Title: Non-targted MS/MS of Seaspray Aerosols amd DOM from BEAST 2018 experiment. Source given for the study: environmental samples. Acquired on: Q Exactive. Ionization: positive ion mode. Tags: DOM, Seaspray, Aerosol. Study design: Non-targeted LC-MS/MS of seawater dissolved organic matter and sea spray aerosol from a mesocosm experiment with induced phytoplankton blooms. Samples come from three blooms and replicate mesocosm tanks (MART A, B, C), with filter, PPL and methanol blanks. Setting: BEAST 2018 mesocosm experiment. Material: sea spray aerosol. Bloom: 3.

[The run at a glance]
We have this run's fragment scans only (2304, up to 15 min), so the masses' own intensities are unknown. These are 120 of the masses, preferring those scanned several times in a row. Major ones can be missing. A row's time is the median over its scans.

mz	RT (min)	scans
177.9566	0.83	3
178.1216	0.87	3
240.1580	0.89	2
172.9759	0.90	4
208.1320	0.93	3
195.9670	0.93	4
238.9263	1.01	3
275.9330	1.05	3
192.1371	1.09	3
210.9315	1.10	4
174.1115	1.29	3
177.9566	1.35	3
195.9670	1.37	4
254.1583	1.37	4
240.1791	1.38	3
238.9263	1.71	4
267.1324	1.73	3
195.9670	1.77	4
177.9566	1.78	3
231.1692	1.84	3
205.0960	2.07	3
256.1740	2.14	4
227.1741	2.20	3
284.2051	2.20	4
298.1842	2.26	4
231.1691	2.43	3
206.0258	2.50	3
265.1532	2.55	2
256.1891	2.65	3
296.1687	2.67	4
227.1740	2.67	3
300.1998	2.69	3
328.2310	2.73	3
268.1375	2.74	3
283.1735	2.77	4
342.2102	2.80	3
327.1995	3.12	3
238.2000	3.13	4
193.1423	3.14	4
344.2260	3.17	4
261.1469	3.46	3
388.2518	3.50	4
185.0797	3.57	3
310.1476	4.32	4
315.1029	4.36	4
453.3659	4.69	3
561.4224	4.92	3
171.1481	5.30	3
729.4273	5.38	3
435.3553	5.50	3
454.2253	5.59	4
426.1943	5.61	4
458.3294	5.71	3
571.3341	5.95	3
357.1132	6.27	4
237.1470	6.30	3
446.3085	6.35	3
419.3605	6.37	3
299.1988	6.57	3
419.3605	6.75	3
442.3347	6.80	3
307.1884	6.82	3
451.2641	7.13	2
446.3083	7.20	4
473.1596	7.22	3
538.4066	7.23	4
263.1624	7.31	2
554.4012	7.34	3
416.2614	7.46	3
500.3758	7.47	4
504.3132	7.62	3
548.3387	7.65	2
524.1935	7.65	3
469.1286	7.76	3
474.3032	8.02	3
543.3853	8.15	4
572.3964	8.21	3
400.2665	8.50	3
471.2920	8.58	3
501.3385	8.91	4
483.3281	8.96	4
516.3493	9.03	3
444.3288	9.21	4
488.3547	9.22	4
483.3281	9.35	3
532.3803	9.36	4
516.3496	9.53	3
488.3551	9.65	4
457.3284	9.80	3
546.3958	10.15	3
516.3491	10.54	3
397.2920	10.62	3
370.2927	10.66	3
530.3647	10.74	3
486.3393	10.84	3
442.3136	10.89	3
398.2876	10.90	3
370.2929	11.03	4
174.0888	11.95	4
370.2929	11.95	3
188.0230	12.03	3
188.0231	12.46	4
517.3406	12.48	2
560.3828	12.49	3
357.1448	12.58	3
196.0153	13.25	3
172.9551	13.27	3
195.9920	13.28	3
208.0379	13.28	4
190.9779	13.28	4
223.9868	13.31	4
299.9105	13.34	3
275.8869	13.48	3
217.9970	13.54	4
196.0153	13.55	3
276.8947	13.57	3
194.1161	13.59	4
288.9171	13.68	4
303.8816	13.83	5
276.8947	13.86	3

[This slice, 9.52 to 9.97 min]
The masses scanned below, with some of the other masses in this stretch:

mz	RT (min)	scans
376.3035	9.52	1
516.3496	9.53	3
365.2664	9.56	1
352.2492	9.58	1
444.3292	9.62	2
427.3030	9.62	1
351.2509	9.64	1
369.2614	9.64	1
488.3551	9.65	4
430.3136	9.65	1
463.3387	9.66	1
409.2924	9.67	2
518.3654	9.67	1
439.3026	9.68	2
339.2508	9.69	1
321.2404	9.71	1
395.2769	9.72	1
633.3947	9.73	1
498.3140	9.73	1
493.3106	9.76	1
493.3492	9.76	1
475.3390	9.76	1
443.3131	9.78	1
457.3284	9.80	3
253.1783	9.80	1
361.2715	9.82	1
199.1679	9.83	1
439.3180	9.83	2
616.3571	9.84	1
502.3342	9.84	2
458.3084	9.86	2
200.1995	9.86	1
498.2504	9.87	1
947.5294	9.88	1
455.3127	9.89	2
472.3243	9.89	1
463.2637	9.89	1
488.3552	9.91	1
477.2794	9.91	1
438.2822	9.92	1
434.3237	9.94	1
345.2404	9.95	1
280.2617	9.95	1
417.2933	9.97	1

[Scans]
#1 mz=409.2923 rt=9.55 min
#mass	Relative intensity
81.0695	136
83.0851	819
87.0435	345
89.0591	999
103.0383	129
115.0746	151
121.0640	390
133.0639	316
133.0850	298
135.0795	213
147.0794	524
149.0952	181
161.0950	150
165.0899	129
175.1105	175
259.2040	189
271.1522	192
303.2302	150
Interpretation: Composition C24H41O5+; not identified further. Estimated probability 0.99.
Peak assignments:
- m/z 303.2302 C20H31O2+
- m/z 271.1522 C14H23O5+
- m/z 259.2040 C18H27O+
- m/z 175.1105 C12H15O+
- m/z 165.0899 C10H13O2+
- m/z 161.0950 C11H13O+
- m/z 149.0952 C10H13O+
- m/z 147.0794 C10H11O+
- m/z 135.0795 C9H11O+
- m/z 133.0639 C9H9O+
- m/z 121.0640 C8H9O+
- m/z 115.0746 C6H11O2+
- m/z 103.0383 C4H7O3+
- m/z 87.0435 C4H7O2+
- m/z 83.0851 C6H11+
- m/z 81.0695 C6H9+

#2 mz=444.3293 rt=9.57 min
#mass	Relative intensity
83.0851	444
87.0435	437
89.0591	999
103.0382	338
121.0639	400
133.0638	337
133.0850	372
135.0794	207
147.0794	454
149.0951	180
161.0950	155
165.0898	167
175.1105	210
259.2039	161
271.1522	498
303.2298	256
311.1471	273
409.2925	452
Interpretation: [M+NH4]+ of C24H42O6; a weak lead is CCCCCCCCc1ccc(OCCOCCOCCOCCOCCO)cc1 or something close to it. Estimated probability 0.51. Class: Phenol ethers.
Peak assignments:
- m/z 409.2925 C24H41O5+
- m/z 271.1522 C14H23O5+
- m/z 175.1105 C12H15O+
- m/z 165.0898 C10H13O2+
- m/z 161.0950 C11H13O+
- m/z 149.0951 C10H13O+
- m/z 147.0794 C10H11O+
- m/z 135.0794 C9H11O+
- m/z 133.0638 C9H9O+
- m/z 121.0639 C8H9O+
- m/z 103.0382 C4H7O3+
- m/z 87.0435 C4H7O2+
- m/z 83.0851 C6H11+

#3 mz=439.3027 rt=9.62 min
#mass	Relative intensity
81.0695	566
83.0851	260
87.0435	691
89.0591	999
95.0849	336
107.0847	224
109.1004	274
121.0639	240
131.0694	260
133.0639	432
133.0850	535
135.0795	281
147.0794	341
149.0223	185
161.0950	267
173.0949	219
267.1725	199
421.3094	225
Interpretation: Ion C25H43O6+, likely [M+H]+ of C25H42O6; structure open. This scan alone may not settle the call. Estimated probability 0.84.
Peak assignments:
- m/z 173.0949 C12H13O+
- m/z 161.0950 C11H13O+
- m/z 149.0223 C8H5O3+
- m/z 147.0794 C10H11O+
- m/z 135.0795 C9H11O+
- m/z 133.0639 C9H9O+
- m/z 131.0694 C6H11O3+
- m/z 121.0639 C8H9O+
- m/z 109.1004 C8H13+
- m/z 107.0847 C8H11+
- m/z 95.0849 C7H11+
- m/z 87.0435 C4H7O2+
- m/z 83.0851 C6H11+
- m/z 81.0695 C6H9+

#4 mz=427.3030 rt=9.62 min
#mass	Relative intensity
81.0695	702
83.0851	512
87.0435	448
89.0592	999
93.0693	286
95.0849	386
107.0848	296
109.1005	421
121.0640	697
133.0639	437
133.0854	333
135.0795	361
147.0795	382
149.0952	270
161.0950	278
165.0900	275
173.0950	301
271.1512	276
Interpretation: Appears at about the same time as scan 2, and together they fit one molecule, C24H42O6, as [M+NH4]+ there and [M+H]+ here. So this ion is probably C24H43O6+.
Peak assignments:
- m/z 173.0950 C12H13O+
- m/z 165.0900 C10H13O2+
- m/z 161.0950 C11H13O+
- m/z 149.0952 C10H13O+
- m/z 147.0795 C10H11O+
- m/z 135.0795 C9H11O+
- m/z 133.0639 C9H9O+
- m/z 121.0640 C8H9O+
- m/z 109.1005 C8H13+
- m/z 107.0848 C8H11+
- m/z 95.0849 C7H11+
- m/z 93.0693 C7H9+
- m/z 87.0435 C4H7O2+
- m/z 83.0851 C6H11+
- m/z 81.0695 C6H9+

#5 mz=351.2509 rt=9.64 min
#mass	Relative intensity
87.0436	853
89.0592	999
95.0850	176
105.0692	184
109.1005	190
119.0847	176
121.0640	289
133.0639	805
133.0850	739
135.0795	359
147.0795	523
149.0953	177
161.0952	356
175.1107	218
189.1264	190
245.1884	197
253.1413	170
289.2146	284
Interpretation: Composition C21H35O4+; not identified further. Estimated probability 1.00.
Peak assignments:
- m/z 289.2146 C19H29O2+
- m/z 253.1413 C14H21O4+
- m/z 245.1884 C17H25O+
- m/z 189.1264 C13H17O+
- m/z 175.1107 C12H15O+
- m/z 161.0952 C11H13O+
- m/z 149.0953 C10H13O+
- m/z 147.0795 C10H11O+
- m/z 135.0795 C9H11O+
- m/z 133.0639 C9H9O+
- m/z 121.0640 C8H9O+
- m/z 119.0847 C9H11+
- m/z 109.1005 C8H13+
- m/z 105.0692 C8H9+
- m/z 95.0850 C7H11+
- m/z 87.0436 C4H7O2+

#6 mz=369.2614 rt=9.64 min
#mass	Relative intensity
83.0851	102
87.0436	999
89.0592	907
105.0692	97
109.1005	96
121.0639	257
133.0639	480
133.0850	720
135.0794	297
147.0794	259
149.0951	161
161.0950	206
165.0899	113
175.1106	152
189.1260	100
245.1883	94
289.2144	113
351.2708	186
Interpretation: Ion C21H37O5+, likely [M+H]+ of C21H36O5; structure open. Estimated probability 0.95.
Peak assignments:
- m/z 289.2144 C19H29O2+
- m/z 189.1260 C13H17O+
- m/z 175.1106 C12H15O+
- m/z 165.0899 C10H13O2+
- m/z 161.0950 C11H13O+
- m/z 149.0951 C10H13O+
- m/z 147.0794 C10H11O+
- m/z 135.0794 C9H11O+
- m/z 133.0639 C9H9O+
- m/z 121.0639 C8H9O+
- m/z 109.1005 C8H13+
- m/z 105.0692 C8H9+
- m/z 87.0436 C4H7O2+
- m/z 83.0851 C6H11+

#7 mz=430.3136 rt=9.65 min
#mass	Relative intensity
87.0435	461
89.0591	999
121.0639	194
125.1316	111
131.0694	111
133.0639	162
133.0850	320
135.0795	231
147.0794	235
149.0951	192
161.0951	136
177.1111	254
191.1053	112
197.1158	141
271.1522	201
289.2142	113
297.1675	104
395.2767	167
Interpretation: Ion C23H44NO6+, likely [M+NH4]+ of C23H40O6; structure open. Estimated probability 0.98.
Peak assignments:
- m/z 395.2767 C23H39O5+
- m/z 271.1522 C14H23O5+
- m/z 197.1158 C11H17O3+
- m/z 191.1053 C12H15O2+
- m/z 161.0951 C11H13O+
- m/z 149.0951 C10H13O+
- m/z 147.0794 C10H11O+
- m/z 135.0795 C9H11O+
- m/z 133.0639 C9H9O+
- m/z 131.0694 C6H11O3+
- m/z 125.1316 C9H17+
- m/z 121.0639 C8H9O+
- m/z 87.0435 C4H7O2+

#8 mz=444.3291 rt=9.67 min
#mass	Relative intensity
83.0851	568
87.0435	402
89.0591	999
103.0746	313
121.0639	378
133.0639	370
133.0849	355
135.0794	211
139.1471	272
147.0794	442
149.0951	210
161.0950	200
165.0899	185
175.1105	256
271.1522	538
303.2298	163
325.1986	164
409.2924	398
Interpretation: [M+NH4]+ of C24H42O6; a weak lead is CCCCCCCCc1ccc(OCCOCCOCCOCCOCCO)cc1 or something close to it. Estimated probability 0.51. Class: Phenol ethers.
Peak assignments:
- m/z 409.2924 C24H41O5+
- m/z 271.1522 C14H23O5+
- m/z 175.1105 C12H15O+
- m/z 165.0899 C10H13O2+
- m/z 161.0950 C11H13O+
- m/z 149.0951 C10H13O+
- m/z 147.0794 C10H11O+
- m/z 139.1471 C10H19+
- m/z 135.0794 C9H11O+
- m/z 133.0639 C9H9O+
- m/z 121.0639 C8H9O+
- m/z 103.0746 C5H11O2+
- m/z 87.0435 C4H7O2+
- m/z 83.0851 C6H11+

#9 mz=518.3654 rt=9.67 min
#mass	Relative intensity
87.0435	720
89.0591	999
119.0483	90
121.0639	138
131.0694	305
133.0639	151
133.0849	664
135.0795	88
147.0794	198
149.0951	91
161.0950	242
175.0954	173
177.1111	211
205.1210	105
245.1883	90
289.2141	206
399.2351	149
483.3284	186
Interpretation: Ion C27H52NO8+, likely [M+NH4]+ of C27H48O8; structure open. Estimated probability 0.97.
Peak assignments:
- m/z 483.3284 C27H47O7+
- m/z 245.1883 C17H25O+
- m/z 205.1210 C13H17O2+
- m/z 175.0954 C8H15O4+
- m/z 161.0950 C11H13O+
- m/z 149.0951 C10H13O+
- m/z 147.0794 C10H11O+
- m/z 135.0795 C9H11O+
- m/z 133.0639 C9H9O+
- m/z 131.0694 C6H11O3+
- m/z 121.0639 C8H9O+
- m/z 119.0483 C8H7O+
- m/z 87.0435 C4H7O2+

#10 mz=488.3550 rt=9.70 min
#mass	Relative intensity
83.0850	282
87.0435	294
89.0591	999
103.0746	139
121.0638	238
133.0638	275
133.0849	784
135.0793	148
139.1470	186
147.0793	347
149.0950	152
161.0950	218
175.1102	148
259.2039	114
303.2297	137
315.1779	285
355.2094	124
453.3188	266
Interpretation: Ion C26H50NO7+, likely [M+NH4]+ of C26H46O7; structure open. Estimated probability 0.99.
Peak assignments:
- m/z 453.3188 C26H45O6+
- m/z 315.1779 C16H27O6+
- m/z 259.2039 C18H27O+
- m/z 175.1102 C12H15O+
- m/z 161.0950 C11H13O+
- m/z 149.0950 C10H13O+
- m/z 147.0793 C10H11O+
- m/z 139.1470 C10H19+
- m/z 135.0793 C9H11O+
- m/z 133.0638 C9H9O+
- m/z 121.0638 C8H9O+
- m/z 103.0746 C5H11O2+
- m/z 87.0435 C4H7O2+
- m/z 83.0850 C6H11+

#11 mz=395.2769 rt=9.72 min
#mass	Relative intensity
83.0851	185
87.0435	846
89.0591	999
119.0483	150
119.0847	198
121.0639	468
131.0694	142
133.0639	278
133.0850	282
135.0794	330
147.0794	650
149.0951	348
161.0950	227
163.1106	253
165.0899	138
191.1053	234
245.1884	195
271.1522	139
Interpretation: Composition C23H39O5+; not identified further. Estimated probability 0.97.
Peak assignments:
- m/z 271.1522 C14H23O5+
- m/z 245.1884 C17H25O+
- m/z 191.1053 C12H15O2+
- m/z 165.0899 C10H13O2+
- m/z 163.1106 C11H15O+
- m/z 161.0950 C11H13O+
- m/z 149.0951 C10H13O+
- m/z 147.0794 C10H11O+
- m/z 135.0794 C9H11O+
- m/z 133.0639 C9H9O+
- m/z 131.0694 C6H11O3+
- m/z 121.0639 C8H9O+
- m/z 119.0847 C9H11+
- m/z 119.0483 C8H7O+
- m/z 87.0435 C4H7O2+
- m/z 83.0851 C6H11+

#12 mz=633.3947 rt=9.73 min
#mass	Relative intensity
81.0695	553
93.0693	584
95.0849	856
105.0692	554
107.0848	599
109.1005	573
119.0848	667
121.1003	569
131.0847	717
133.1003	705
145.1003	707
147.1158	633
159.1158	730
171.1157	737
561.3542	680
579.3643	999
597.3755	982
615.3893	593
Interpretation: Ion C36H57O9+, likely [M+H]+ of C36H56O9; structure open. Estimated probability 0.77.
Peak assignments:
- m/z 597.3755 C36H53O7+
- m/z 579.3643 C36H51O6+
- m/z 561.3542 C36H49O5+
- m/z 171.1157 C13H15+
- m/z 159.1158 C12H15+
- m/z 147.1158 C11H15+
- m/z 145.1003 C11H13+
- m/z 133.1003 C10H13+
- m/z 131.0847 C10H11+
- m/z 121.1003 C9H13+
- m/z 119.0848 C9H11+
- m/z 109.1005 C8H13+
- m/z 107.0848 C8H11+
- m/z 105.0692 C8H9+
- m/z 95.0849 C7H11+
- m/z 93.0693 C7H9+
- m/z 81.0695 C6H9+

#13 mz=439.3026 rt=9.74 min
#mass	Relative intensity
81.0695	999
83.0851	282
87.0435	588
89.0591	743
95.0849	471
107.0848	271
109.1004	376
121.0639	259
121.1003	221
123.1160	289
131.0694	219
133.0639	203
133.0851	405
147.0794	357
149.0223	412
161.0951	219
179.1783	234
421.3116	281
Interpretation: Ion C25H43O6+, likely [M+H]+ of C25H42O6; structure open. Estimated probability 0.90.
Peak assignments:
- m/z 179.1783 C13H23+
- m/z 161.0951 C11H13O+
- m/z 149.0223 C8H5O3+
- m/z 147.0794 C10H11O+
- m/z 133.0639 C9H9O+
- m/z 131.0694 C6H11O3+
- m/z 123.1160 C9H15+
- m/z 121.1003 C9H13+
- m/z 121.0639 C8H9O+
- m/z 109.1004 C8H13+
- m/z 107.0848 C8H11+
- m/z 95.0849 C7H11+
- m/z 87.0435 C4H7O2+
- m/z 83.0851 C6H11+
- m/z 81.0695 C6H9+

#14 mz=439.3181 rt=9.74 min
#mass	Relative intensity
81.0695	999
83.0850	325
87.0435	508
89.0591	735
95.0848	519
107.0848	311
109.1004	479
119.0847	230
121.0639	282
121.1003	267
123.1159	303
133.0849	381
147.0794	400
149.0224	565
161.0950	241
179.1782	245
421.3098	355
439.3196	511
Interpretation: Composition C29H43O3+; not identified further. Estimated probability 0.96.
Peak assignments:
- m/z 439.3196 precursor
- m/z 179.1782 C13H23+
- m/z 161.0950 C11H13O+
- m/z 149.0224 C8H5O3+
- m/z 147.0794 C10H11O+
- m/z 123.1159 C9H15+
- m/z 121.1003 C9H13+
- m/z 121.0639 C8H9O+
- m/z 119.0847 C9H11+
- m/z 109.1004 C8H13+
- m/z 107.0848 C8H11+
- m/z 95.0848 C7H11+
- m/z 87.0435 C4H7O2+
- m/z 83.0850 C6H11+
- m/z 81.0695 C6H9+

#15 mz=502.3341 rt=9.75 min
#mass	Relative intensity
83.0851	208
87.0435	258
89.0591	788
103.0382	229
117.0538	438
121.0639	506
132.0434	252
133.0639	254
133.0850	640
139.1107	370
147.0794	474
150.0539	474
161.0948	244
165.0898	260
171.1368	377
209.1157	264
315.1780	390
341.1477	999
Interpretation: Composition C26H48NO8+; not identified further. This scan alone may not settle the call. Estimated probability 0.95.
Peak assignments:
- m/z 315.1780 C16H27O6+
- m/z 209.1157 C12H17O3+
- m/z 171.1368 C10H19O2+
- m/z 165.0898 C10H13O2+
- m/z 161.0948 C11H13O+
- m/z 150.0539 C8H8NO2+
- m/z 147.0794 C10H11O+
- m/z 139.1107 C9H15O+
- m/z 133.0850 C6H13O3+
- m/z 133.0639 C9H9O+
- m/z 121.0639 C8H9O+
- m/z 117.0538 C5H9O3+
- m/z 103.0382 C4H7O3+
- m/z 89.0591 C4H9O2+
- m/z 87.0435 C4H7O2+
- m/z 83.0851 C6H11+

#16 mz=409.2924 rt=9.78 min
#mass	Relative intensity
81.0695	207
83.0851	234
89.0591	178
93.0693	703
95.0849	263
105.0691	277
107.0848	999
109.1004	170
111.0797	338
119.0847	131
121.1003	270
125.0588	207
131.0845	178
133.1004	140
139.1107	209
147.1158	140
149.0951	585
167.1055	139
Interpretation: This mass peaks at the same time as that of scan 2, and together they fit one molecule, C24H42O6, as [M+NH4]+ there and [M+H-H2O]+ here. That would make the ion C24H41O5+.
Peak assignments:
- m/z 167.1055 C10H15O2+
- m/z 149.0951 C10H13O+
- m/z 147.1158 C11H15+
- m/z 139.1107 C9H15O+
- m/z 133.1004 C10H13+
- m/z 131.0845 C10H11+
- m/z 125.0588 C7H9O2+
- m/z 121.1003 C9H13+
- m/z 119.0847 C9H11+
- m/z 111.0797 C7H11O+
- m/z 109.1004 C8H13+
- m/z 107.0848 C8H11+
- m/z 105.0691 C8H9+
- m/z 95.0849 C7H11+
- m/z 93.0693 C7H9+
- m/z 83.0851 C6H11+
- m/z 81.0695 C6H9+

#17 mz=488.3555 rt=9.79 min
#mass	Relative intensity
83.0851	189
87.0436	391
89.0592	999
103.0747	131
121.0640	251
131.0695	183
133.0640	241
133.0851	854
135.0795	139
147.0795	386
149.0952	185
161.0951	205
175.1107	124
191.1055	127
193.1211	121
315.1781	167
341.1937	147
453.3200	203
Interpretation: Ion C26H50NO7+, likely [M+NH4]+ of C26H46O7; structure open. Estimated probability 0.98. Class: Phenol ethers.
Peak assignments:
- m/z 315.1781 C16H27O6+
- m/z 193.1211 C12H17O2+
- m/z 191.1055 C12H15O2+
- m/z 175.1107 C12H15O+
- m/z 161.0951 C11H13O+
- m/z 149.0952 C10H13O+
- m/z 147.0795 C10H11O+
- m/z 135.0795 C9H11O+
- m/z 133.0640 C9H9O+
- m/z 131.0695 C6H11O3+
- m/z 121.0640 C8H9O+
- m/z 103.0747 C5H11O2+
- m/z 87.0436 C4H7O2+
- m/z 83.0851 C6H11+

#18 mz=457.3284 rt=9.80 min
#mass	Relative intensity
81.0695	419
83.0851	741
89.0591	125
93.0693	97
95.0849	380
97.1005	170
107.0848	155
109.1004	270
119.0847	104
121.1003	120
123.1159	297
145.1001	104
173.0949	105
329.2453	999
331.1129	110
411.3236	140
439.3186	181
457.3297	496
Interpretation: Composition C29H45O4+; not identified further. Estimated probability 0.99. Class: Steroids and steroid derivatives.
Peak assignments:
- m/z 457.3297 precursor
- m/z 439.3186 C29H43O3+
- m/z 411.3236 C28H43O2+
- m/z 329.2453 C22H33O2+
- m/z 173.0949 C12H13O+
- m/z 145.1001 C11H13+
- m/z 123.1159 C9H15+
- m/z 121.1003 C9H13+
- m/z 119.0847 C9H11+
- m/z 109.1004 C8H13+
- m/z 107.0848 C8H11+
- m/z 97.1005 C7H13+
- m/z 95.0849 C7H11+
- m/z 93.0693 C7H9+
- m/z 83.0851 C6H11+
- m/z 81.0695 C6H9+

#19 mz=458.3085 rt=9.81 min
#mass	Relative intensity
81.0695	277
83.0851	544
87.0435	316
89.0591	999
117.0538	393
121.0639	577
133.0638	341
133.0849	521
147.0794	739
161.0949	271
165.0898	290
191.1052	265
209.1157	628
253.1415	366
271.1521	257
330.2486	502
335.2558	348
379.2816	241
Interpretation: Ion C24H44NO7+, likely [M+NH4]+ of C24H40O7; structure open. This scan alone may not settle the call. Estimated probability 0.88.
Peak assignments:
- m/z 379.2816 C23H39O4+
- m/z 335.2558 C21H35O3+
- m/z 271.1521 C14H23O5+
- m/z 253.1415 C14H21O4+
- m/z 209.1157 C12H17O3+
- m/z 191.1052 C12H15O2+
- m/z 165.0898 C10H13O2+
- m/z 161.0949 C11H13O+
- m/z 147.0794 C10H11O+
- m/z 133.0638 C9H9O+
- m/z 121.0639 C8H9O+
- m/z 117.0538 C5H9O3+
- m/z 87.0435 C4H7O2+
- m/z 83.0851 C6H11+
- m/z 81.0695 C6H9+

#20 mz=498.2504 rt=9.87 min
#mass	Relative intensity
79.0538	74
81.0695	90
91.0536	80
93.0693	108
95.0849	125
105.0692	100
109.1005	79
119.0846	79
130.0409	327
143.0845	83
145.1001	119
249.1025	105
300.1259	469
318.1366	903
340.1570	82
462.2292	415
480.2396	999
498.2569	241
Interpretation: Losses from the precursor: H2O to 480.2396, 2 H2O to 462.2292. Low-mass fragments fit 145.1001 C11H13+, 143.0845 C11H11+, 119.0846 C9H11+, 109.1005 C8H13+, 105.0692 C8H9+, 95.0849 C7H11+, 93.0693 C7H9+, 91.0536 C7H7+, 81.0695 C6H9+, 79.0538 C6H7+.

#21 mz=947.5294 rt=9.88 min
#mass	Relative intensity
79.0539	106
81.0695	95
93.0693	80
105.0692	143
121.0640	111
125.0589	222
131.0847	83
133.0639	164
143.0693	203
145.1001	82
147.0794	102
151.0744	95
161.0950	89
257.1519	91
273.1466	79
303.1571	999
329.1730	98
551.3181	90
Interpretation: Low-mass fragments fit 145.1001 C11H13+, 143.0693 C7H11O3+, 131.0847 C10H11+, 125.0589 C7H9O2+, 121.0640 C8H9O+, 105.0692 C8H9+, 93.0693 C7H9+, 81.0695 C6H9+, 79.0539 C6H7+.

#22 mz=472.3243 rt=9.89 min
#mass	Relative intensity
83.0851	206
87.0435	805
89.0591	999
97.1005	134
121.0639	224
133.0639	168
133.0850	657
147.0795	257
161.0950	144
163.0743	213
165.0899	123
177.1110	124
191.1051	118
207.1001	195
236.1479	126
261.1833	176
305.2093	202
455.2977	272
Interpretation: Level 4: C25H42O7 | [M+NH4]+.
Peak assignments:
- m/z 455.2977 C25H43O7+
- m/z 236.1479 C10H22NO5+
- m/z 207.1001 C12H15O3+
- m/z 191.1051 C12H15O2+
- m/z 165.0899 C10H13O2+
- m/z 163.0743 C10H11O2+
- m/z 161.0950 C11H13O+
- m/z 147.0795 C10H11O+
- m/z 133.0639 C9H9O+
- m/z 121.0639 C8H9O+
- m/z 97.1005 C7H13+
- m/z 87.0435 C4H7O2+
- m/z 83.0851 C6H11+

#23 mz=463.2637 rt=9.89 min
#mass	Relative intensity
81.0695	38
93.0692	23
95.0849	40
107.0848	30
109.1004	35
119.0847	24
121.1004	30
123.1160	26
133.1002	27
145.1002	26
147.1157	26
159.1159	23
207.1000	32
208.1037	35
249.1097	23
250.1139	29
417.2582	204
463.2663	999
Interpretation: Comes out with scan 19, and together they fit one molecule, C24H40O7, as [M+NH4]+ there and [M+Na]+ here. The ion is then C24H40NaO7+.
Peak assignments:
- m/z 463.2663 precursor
- m/z 417.2582 C23H38NaO5+
- m/z 249.1097 C14H17O4+
- m/z 207.1000 C12H15O3+
- m/z 159.1159 C12H15+
- m/z 147.1157 C11H15+
- m/z 145.1002 C11H13+
- m/z 133.1002 C10H13+
- m/z 123.1160 C9H15+
- m/z 121.1004 C9H13+
- m/z 119.0847 C9H11+
- m/z 109.1004 C8H13+
- m/z 107.0848 C8H11+
- m/z 95.0849 C7H11+
- m/z 93.0692 C7H9+
- m/z 81.0695 C6H9+

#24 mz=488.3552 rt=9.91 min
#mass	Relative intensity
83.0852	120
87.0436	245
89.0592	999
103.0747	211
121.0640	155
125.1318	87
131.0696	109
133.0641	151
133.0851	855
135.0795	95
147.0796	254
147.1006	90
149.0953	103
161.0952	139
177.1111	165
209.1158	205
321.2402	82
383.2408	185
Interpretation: Ion C26H50NO7+, likely [M+NH4]+ of C26H46O7; structure open. Estimated probability 0.96.
Peak assignments:
- m/z 209.1158 C12H17O3+
- m/z 161.0952 C11H13O+
- m/z 149.0953 C10H13O+
- m/z 147.1006 C7H15O3+
- m/z 147.0796 C10H11O+
- m/z 135.0795 C9H11O+
- m/z 133.0641 C9H9O+
- m/z 131.0696 C6H11O3+
- m/z 125.1318 C9H17+
- m/z 121.0640 C8H9O+
- m/z 103.0747 C5H11O2+
- m/z 87.0436 C4H7O2+
- m/z 83.0852 C6H11+

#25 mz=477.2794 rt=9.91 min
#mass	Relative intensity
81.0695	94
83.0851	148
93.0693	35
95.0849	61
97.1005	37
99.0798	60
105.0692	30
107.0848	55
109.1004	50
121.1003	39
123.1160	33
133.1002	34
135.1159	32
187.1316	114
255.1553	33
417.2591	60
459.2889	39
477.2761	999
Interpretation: Candidate ion formulas, none certain: C25H42NaO7+, score 0.24. Losses from the precursor: C2H4O2 to 417.2591. Low-mass fragments fit 135.1159 C10H15+, 133.1002 C10H13+, 123.1160 C9H15+, 121.1003 C9H13+, 109.1004 C8H13+, 107.0848 C8H11+, 105.0692 C8H9+, 99.0798 C6H11O+, 97.1005 C7H13+, 95.0849 C7H11+, 93.0693 C7H9+, 83.0851 C6H11+, 81.0695 C6H9+.

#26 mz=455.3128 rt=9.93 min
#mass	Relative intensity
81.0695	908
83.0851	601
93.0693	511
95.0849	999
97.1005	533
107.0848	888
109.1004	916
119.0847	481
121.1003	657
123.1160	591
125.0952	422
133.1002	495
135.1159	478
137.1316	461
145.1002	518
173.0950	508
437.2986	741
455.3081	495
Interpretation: Composition C29H43O4+; not identified further. Estimated probability 0.98.
Peak assignments:
- m/z 455.3081 precursor
- m/z 173.0950 C12H13O+
- m/z 145.1002 C11H13+
- m/z 137.1316 C10H17+
- m/z 135.1159 C10H15+
- m/z 133.1002 C10H13+
- m/z 125.0952 C8H13O+
- m/z 123.1160 C9H15+
- m/z 121.1003 C9H13+
- m/z 119.0847 C9H11+
- m/z 109.1004 C8H13+
- m/z 107.0848 C8H11+
- m/z 97.1005 C7H13+
- m/z 95.0849 C7H11+
- m/z 93.0693 C7H9+
- m/z 83.0851 C6H11+
- m/z 81.0695 C6H9+

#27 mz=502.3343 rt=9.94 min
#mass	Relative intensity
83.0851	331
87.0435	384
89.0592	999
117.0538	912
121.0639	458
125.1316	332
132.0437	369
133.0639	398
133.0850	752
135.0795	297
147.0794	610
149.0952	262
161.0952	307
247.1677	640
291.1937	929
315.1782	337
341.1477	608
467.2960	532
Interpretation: Tentative composition C26H48NO8+. This scan alone may not settle the call. Estimated probability 0.75.
Peak assignments:
- m/z 467.2960 C26H43O7+
- m/z 315.1782 C16H27O6+
- m/z 247.1677 C16H23O2+
- m/z 161.0952 C11H13O+
- m/z 149.0952 C10H13O+
- m/z 147.0794 C10H11O+
- m/z 135.0795 C9H11O+
- m/z 133.0850 C6H13O3+
- m/z 133.0639 C9H9O+
- m/z 125.1316 C9H17+
- m/z 121.0639 C8H9O+
- m/z 117.0538 C5H9O3+
- m/z 89.0592 C4H9O2+
- m/z 87.0435 C4H7O2+
- m/z 83.0851 C6H11+

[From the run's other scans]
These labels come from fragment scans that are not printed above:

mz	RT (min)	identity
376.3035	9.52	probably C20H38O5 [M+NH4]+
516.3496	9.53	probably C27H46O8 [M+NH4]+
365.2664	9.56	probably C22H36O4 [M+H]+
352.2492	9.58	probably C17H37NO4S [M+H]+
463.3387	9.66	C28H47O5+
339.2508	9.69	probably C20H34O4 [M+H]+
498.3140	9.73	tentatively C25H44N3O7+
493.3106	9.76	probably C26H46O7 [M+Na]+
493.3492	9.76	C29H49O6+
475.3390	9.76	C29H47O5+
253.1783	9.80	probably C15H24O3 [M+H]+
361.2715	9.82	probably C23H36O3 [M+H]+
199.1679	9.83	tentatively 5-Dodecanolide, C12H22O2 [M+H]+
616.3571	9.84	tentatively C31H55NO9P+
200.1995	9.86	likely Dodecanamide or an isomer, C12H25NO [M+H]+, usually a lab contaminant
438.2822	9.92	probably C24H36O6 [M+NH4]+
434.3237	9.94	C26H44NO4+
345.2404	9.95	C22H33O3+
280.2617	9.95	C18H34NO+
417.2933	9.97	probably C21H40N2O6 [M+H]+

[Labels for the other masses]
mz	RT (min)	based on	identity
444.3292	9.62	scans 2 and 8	tentatively CCCCCCCCc1ccc(OCCOCCOCCOCCOCCO)cc1 or an isomer, C24H42O6 [M+NH4]+, usually a lab contaminant
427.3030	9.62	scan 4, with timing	probably [M+H]+ of the molecule that gives 444.3292 (tentatively CCCCCCCCc1ccc(OCCOCCOCCOCCOCCO)cc1 or an isomer), usually a lab contaminant
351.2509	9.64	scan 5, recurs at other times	C21H35O4+ (perhaps background, or a peak's tail)
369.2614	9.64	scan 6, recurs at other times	probably C21H36O5 [M+H]+ (perhaps background, or a peak's tail)
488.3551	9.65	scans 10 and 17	probably C26H46O7 [M+NH4]+, in a PEG-type series, so probably a contaminant
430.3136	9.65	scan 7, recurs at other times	probably C23H40O6 [M+NH4]+ (perhaps background, or a peak's tail)
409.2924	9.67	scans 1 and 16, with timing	probably [M+H-H2O]+ of the molecule that gives 444.3292 (tentatively CCCCCCCCc1ccc(OCCOCCOCCOCCOCCO)cc1 or an isomer), usually a lab contaminant
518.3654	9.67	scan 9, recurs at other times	probably C27H48O8 [M+NH4]+ (perhaps background, or a peak's tail)
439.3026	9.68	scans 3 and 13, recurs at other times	probably C25H42O6 [M+H]+ (perhaps background, or a peak's tail)
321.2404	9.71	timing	probably [M+H-H2O]+ of the molecule that gives 339.2508 (C20H34O4)
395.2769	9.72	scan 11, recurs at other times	C23H39O5+ (perhaps background, or a peak's tail)
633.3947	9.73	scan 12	probably C36H56O9 [M+H]+
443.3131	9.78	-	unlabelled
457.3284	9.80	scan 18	C29H45O4+
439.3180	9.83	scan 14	C29H43O3+
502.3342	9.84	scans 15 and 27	probably C26H48NO8+
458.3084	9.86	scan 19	probably C24H40O7 [M+NH4]+
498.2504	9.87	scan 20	unlabelled
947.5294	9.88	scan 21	unlabelled
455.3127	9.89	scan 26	C29H43O4+
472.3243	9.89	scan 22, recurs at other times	probably C25H42O7 [M+NH4]+ (perhaps background, or a peak's tail)
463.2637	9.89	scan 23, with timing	probably [M+Na]+ of the molecule that gives 458.3084 (C24H40O7)
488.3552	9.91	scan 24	probably C26H46O7 [M+NH4]+, in a PEG-type series, so probably a contaminant
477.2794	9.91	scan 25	unlabelled

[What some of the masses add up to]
- At 9.62 min, 3 masses probably come from one molecule, tentatively CCCCCCCCc1ccc(OCCOCCOCCOCCOCCO)cc1 or an isomer (C24H42O6), usually a lab contaminant: 444.3292 [M+NH4]+, 427.3030 [M+H]+ and 409.2924 [M+H-H2O]+.
- At 9.69 min, 2 masses probably come from one molecule, C20H34O4: 339.2508 [M+H]+ and 321.2404 [M+H-H2O]+.
- At 9.86 min, 2 masses probably come from one molecule, C24H40O7: 458.3084 [M+NH4]+ and 463.2637 [M+Na]+.